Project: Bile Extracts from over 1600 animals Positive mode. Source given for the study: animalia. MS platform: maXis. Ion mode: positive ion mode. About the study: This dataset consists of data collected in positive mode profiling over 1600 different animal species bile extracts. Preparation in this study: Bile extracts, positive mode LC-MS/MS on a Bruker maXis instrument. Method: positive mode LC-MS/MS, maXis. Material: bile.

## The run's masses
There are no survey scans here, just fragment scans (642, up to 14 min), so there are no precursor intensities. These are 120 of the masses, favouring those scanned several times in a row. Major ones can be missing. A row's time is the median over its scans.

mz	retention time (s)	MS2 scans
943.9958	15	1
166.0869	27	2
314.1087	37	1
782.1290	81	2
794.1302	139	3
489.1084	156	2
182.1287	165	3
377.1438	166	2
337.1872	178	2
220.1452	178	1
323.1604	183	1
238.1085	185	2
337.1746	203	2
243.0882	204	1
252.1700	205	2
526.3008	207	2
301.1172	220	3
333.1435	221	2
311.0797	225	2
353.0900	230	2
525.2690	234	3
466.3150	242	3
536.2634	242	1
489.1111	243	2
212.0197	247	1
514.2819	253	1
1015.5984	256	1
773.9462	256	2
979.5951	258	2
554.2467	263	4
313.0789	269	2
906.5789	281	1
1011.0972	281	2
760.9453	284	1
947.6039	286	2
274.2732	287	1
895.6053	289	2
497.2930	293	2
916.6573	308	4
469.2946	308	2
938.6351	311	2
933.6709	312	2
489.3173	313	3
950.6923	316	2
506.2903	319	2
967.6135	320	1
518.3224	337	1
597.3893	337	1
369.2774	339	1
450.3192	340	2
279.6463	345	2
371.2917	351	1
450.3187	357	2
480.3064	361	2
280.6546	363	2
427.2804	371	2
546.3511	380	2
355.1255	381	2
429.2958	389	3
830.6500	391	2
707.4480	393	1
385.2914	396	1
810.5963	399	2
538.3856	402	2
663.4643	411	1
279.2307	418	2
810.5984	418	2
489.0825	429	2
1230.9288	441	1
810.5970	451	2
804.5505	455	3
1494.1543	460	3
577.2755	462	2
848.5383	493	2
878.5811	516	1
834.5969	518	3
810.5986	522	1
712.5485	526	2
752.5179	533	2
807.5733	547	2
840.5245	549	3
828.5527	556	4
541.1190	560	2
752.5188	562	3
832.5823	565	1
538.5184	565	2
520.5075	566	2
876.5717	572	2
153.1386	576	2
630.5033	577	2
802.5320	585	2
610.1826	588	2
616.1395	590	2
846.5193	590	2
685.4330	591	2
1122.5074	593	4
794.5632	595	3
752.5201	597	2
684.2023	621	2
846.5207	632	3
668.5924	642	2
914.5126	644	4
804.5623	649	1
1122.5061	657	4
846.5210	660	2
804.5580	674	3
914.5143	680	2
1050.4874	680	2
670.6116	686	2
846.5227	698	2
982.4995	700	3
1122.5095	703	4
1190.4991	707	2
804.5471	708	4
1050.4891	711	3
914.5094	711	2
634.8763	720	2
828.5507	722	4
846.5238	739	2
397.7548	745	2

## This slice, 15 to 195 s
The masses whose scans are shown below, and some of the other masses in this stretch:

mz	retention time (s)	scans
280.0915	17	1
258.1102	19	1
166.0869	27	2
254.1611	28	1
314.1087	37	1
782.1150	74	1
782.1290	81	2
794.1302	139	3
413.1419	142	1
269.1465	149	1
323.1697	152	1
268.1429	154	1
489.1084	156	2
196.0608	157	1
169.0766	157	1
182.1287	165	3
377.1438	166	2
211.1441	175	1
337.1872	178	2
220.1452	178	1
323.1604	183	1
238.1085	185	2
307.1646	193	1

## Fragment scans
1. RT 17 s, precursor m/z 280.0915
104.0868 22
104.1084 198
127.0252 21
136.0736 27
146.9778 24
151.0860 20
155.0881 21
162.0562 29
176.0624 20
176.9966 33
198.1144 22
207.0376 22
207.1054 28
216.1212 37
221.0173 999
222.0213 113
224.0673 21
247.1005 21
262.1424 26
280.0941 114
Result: [M+Na]+ of C8H20NO6P, probably Glycero-3-phosphocholine, C[N+](C)(C)CCOP(=O)([O-])OCC(O)CO.
Candidates for C8H20NO6P [M+Na]+, with the chance of each:
  Glycero-3-phosphocholine, C[N+](C)(C)CCOP(=O)([O-])OCC(O)CO, p=81%
  beta-glycerylphosphocholine, C[N+](C)(C)CCOP(=O)([O-])OC(CO)CO, p=5%
  not listed, p=14%
Peaks:
  221.0173 = C5H11NaO6P+ loss of C3H9N
  280.0941 = C8H20NNaO6P+ (precursor)

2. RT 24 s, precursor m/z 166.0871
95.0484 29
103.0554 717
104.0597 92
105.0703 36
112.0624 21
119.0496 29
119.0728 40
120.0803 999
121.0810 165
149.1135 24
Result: Ion formula probably C9H12NO2+. A better scan would help confirm this.
Candidates for C9H11NO2 [M+H]+, with the chance of each:
  Phenylalanine, NC(Cc1ccccc1)C(=O)O, p=24%
  not listed, p=76%
Peaks:
  120.0803 = C8H10N+ loss of CH2O2

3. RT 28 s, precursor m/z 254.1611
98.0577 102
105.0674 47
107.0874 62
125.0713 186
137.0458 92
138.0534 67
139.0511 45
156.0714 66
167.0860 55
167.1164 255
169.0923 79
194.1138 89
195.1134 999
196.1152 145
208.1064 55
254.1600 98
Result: Tentatively Verpacamide A, NC(N)=NCCCC1NC(=O)C2CCCN2C1=O or a related isomer (C11H19N5O2, [M+H]+). Class: Carboxylic acids and derivatives.
Peaks:
  125.0713 = C6H9N2O+ loss of C5H11N3O
  137.0458 = C5H5N4O+ loss of C6H15NO
  139.0511 = C6H7N2O2+ loss of C5H13N3
  195.1134 = C10H15N2O2+ loss of CH5N3
  208.1064 = C10H14N3O2+ loss of CH6N2
  254.1600 = C11H20N5O2+ (precursor)

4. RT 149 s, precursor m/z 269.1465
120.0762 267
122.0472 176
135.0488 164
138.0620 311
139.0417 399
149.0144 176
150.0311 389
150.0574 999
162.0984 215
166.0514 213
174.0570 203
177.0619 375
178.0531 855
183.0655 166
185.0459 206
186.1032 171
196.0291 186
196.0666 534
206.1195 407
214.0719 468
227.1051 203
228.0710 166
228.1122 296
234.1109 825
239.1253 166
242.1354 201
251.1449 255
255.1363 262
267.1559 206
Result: Precursor loses HCN to 242.1354, H2O + NH3 to 234.1109.

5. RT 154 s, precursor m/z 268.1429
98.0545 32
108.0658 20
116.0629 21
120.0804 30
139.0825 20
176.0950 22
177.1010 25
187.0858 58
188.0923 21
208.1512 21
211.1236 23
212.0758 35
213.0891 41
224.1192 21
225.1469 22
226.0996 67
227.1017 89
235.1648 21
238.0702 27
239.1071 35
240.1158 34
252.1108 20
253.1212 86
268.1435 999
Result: Ion formula probably C16H18N3O+.

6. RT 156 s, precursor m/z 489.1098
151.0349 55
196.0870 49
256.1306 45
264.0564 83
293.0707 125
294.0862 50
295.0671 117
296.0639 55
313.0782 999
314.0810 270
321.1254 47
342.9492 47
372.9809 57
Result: Ion formula probably C20H20F3N2O9+. Class: Organooxygen compounds.
Candidates for C20H19F3N2O9 [M+H]+, with the chance of each:
  Cc1c(Nc2ncc(O)cc2C(=O)OC2OC(C(=O)O)C(O)C(O)C2O)cccc1C(F)(F)F, p=14%
  not listed, p=86%
Peaks:
  256.1306 = C14H17F3N+

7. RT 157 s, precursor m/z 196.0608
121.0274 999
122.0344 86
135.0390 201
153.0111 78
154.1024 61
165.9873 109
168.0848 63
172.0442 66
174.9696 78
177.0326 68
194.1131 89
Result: Ion formula probably C9H10NO4+. A better scan would help confirm this.
Peaks:
  121.0274 = C7H5O2+ loss of C2H5NO2

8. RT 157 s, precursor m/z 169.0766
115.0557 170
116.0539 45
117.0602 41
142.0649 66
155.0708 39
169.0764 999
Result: Composition C11H9N2+; not identified further. A better scan would help confirm this.

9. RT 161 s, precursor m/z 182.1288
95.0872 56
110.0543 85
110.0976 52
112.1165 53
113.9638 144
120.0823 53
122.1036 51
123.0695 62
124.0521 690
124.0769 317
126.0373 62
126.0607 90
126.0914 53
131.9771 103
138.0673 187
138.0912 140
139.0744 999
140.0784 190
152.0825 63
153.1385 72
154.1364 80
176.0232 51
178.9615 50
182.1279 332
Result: Ion formula probably C9H16N3O+. The call may need more than this one scan.

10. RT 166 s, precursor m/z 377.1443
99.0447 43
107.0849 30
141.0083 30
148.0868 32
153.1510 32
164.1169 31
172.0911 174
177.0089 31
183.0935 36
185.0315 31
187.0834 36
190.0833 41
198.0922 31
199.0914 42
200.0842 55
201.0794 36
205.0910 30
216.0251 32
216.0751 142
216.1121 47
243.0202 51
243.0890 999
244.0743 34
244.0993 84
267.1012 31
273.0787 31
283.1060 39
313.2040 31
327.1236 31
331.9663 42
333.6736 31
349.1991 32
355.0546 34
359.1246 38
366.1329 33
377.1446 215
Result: Tentatively Riboflavin, Cc1cc2nc3c(=O)[nH]c(=O)nc-3n(CC(O)C(O)C(O)CO)c2cc1C (C17H20N4O6, [M+H]+).
Candidates for C17H20N4O6 [M+H]+, with the chance of each:
  Riboflavin, Cc1cc2nc3c(=O)[nH]c(=O)nc-3n(CC(O)C(O)C(O)CO)c2cc1C, p=58%
  Cc1ccc2c(nc3c(=O)[nH]c(=O)nc-3n2CC(O)C(O)C(O)CO)c1C, p=9%
  C=c1nc2c(c(=O)[nH]1)=Nc1cc(C)c(O)cc1N2CC(O)C(O)C(O)CO, p=3%
  not listed, p=30%
Peaks:
  99.0447 = C5H7O2+
  199.0914 = C5H15N2O6+ loss of C12H6N2
  216.0751 = C11H10N3O2+ loss of C6H11NO4
  216.1121 = C12H14N3O+ loss of C5H7NO5
  377.1446 = C17H21N4O6+ (precursor)

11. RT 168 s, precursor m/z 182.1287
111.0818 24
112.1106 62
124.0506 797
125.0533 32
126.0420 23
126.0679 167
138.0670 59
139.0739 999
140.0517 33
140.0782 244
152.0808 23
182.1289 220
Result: Ion formula probably C9H16N3O+. The call may need more than this one scan.
Peaks:
  124.0506 = C5H6N3O+ loss of C4H10
  138.0670 = C6H8N3O+ loss of C3H8
  139.0739 = C6H9N3O+•
  182.1289 = C9H16N3O+ (precursor)

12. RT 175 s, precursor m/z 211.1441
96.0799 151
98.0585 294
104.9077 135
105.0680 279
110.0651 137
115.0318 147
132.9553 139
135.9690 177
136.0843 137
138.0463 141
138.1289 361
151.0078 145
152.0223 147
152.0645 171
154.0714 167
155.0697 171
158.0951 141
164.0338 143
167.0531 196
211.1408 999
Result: Ion formula probably C11H19N2O2+.

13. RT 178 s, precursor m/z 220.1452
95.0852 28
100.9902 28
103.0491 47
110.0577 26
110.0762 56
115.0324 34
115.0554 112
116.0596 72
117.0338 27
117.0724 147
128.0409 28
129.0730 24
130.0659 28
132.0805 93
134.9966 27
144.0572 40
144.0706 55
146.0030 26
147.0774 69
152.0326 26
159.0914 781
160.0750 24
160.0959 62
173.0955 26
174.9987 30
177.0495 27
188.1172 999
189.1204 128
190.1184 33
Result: Fragments with one fitting formula: 159.0914 C10H11N2+, 132.0805 C9H10N+, 115.0554 C9H7+. Commonly read as 159.0914 (tryptophan immonium), though other structures fit.

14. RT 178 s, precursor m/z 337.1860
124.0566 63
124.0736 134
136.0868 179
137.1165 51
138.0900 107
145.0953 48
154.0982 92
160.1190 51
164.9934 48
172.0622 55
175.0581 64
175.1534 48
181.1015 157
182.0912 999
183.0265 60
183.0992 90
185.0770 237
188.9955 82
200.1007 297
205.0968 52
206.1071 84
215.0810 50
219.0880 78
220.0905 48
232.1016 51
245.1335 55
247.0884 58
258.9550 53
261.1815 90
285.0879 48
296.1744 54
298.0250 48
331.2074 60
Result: Ion formula probably C16H25N4O4+.
Peaks:
  124.0736 = C5H8N4+•
  136.0868 = C7H10N3+
  154.0982 = C7H12N3O+ loss of C9H13NO3
  181.1015 = C14H13+
  182.0912 = C8H12N3O2+ loss of C8H13NO2
  205.0968 = C11H13N2O2+ loss of C5H12N2O2
  219.0880 = C10H11N4O2+ loss of C6H14O2

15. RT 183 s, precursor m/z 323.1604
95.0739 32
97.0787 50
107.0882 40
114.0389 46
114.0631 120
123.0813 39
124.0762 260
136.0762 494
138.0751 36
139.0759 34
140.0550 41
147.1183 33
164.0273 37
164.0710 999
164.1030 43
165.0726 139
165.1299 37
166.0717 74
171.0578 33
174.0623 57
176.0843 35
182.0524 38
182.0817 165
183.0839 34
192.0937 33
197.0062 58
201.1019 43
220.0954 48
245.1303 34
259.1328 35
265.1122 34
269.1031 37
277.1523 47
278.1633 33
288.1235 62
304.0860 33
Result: C16H23N2O5+; most likely C16H22N2O5 as [M+H]+. No structure assigned.
Peaks:
  124.0762 = C7H10NO+ loss of C9H13NO4
  136.0762 = C8H10NO+ loss of C8H13NO4
  140.0550 = C3H10NO5+ loss of C13H13N
  164.0710 = C9H10NO2+ loss of C7H13NO3
  166.0717 = C5H12NO5+ loss of C11H11N
  182.0817 = C9H12NO3+ loss of C7H11NO2
  201.1019 = C12H13N2O+ loss of C4H10O4
  220.0954 = C12H14NO3+ loss of C4H9NO2
  277.1523 = C15H21N2O3+ loss of CH2O2
  288.1235 = C16H18NO4+ loss of H2O + NH3

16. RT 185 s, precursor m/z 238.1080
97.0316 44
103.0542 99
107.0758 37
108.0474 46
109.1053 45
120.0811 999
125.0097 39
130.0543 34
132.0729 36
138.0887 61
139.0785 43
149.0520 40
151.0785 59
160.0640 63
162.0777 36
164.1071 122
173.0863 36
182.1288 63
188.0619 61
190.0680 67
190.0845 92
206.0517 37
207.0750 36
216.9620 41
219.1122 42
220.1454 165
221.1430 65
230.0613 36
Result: Tentatively N-lactoyl-phenylalanine, CC(O)C(=O)NC(Cc1ccccc1)C(=O)O or a related isomer (C12H15NO4, [M+H]+).
Candidates for C12H15NO4 [M+H]+, with the chance of each:
  N-lactoyl-phenylalanine, CC(O)C(=O)NC(Cc1ccccc1)C(=O)O, p=24%
  not listed, p=76%
Peaks:
  103.0542 = C8H7+ loss of C4H9NO4
  120.0811 = C8H10N+ loss of C4H6O4
  164.1071 = C10H14NO+ loss of C2H2O3

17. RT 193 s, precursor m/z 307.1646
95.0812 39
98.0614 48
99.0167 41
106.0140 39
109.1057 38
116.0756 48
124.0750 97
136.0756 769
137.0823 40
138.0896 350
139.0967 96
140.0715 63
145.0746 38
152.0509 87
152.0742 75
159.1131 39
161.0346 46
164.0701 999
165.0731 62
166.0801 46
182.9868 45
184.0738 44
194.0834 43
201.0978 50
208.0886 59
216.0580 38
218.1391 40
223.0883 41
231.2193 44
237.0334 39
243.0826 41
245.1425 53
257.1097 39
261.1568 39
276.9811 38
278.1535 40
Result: Ion formula probably C16H23N2O4+. Another ion of the same compound would help confirm this.
Peaks:
  124.0750 = C7H10NO+ loss of C9H13NO3
  136.0756 = C8H10NO+ loss of C8H13NO3
  140.0715 = C7H10NO2+ loss of C9H13NO2
  161.0346 = C8H5N2O2+ loss of C8H18O2
  164.0701 = C9H10NO2+ loss of C7H13NO2
  218.1391 = C10H20NO4+ loss of C6H3N

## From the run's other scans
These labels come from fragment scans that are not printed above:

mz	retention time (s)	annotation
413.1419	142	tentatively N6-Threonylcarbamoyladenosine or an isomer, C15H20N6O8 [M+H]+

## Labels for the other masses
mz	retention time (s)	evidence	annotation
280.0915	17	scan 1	likely Glycero-3-phosphocholine, C8H20NO6P [M+Na]+
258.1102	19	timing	probably [M+H]+ of the molecule that gives 280.0915 (likely Glycero-3-phosphocholine)
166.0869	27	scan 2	tentatively C9H12NO2+
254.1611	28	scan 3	tentatively Verpacamide A or an isomer, C11H19N5O2 [M+H]+
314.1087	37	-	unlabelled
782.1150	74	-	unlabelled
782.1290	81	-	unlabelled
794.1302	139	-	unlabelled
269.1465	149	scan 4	unlabelled
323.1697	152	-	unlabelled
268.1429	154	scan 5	tentatively C16H18N3O+
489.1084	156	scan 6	tentatively C20H20F3N2O9+
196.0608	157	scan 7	tentatively C9H10NO4+
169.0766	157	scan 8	probably C11H9N2+
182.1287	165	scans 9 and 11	tentatively C9H16N3O+
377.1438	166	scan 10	tentatively Riboflavin, C17H20N4O6 [M+H]+
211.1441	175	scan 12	tentatively C11H19N2O2+
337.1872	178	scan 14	tentatively C16H25N4O4+
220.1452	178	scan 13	unlabelled
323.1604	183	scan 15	probably C16H22N2O5 [M+H]+
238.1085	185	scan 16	tentatively N-lactoyl-phenylalanine or an isomer, C12H15NO4 [M+H]+
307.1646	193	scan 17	tentatively C16H23N2O4+

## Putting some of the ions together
- At 17 s, 2 masses probably come from one molecule, likely Glycero-3-phosphocholine (C8H20NO6P): 280.0915 [M+Na]+ and 258.1102 [M+H]+.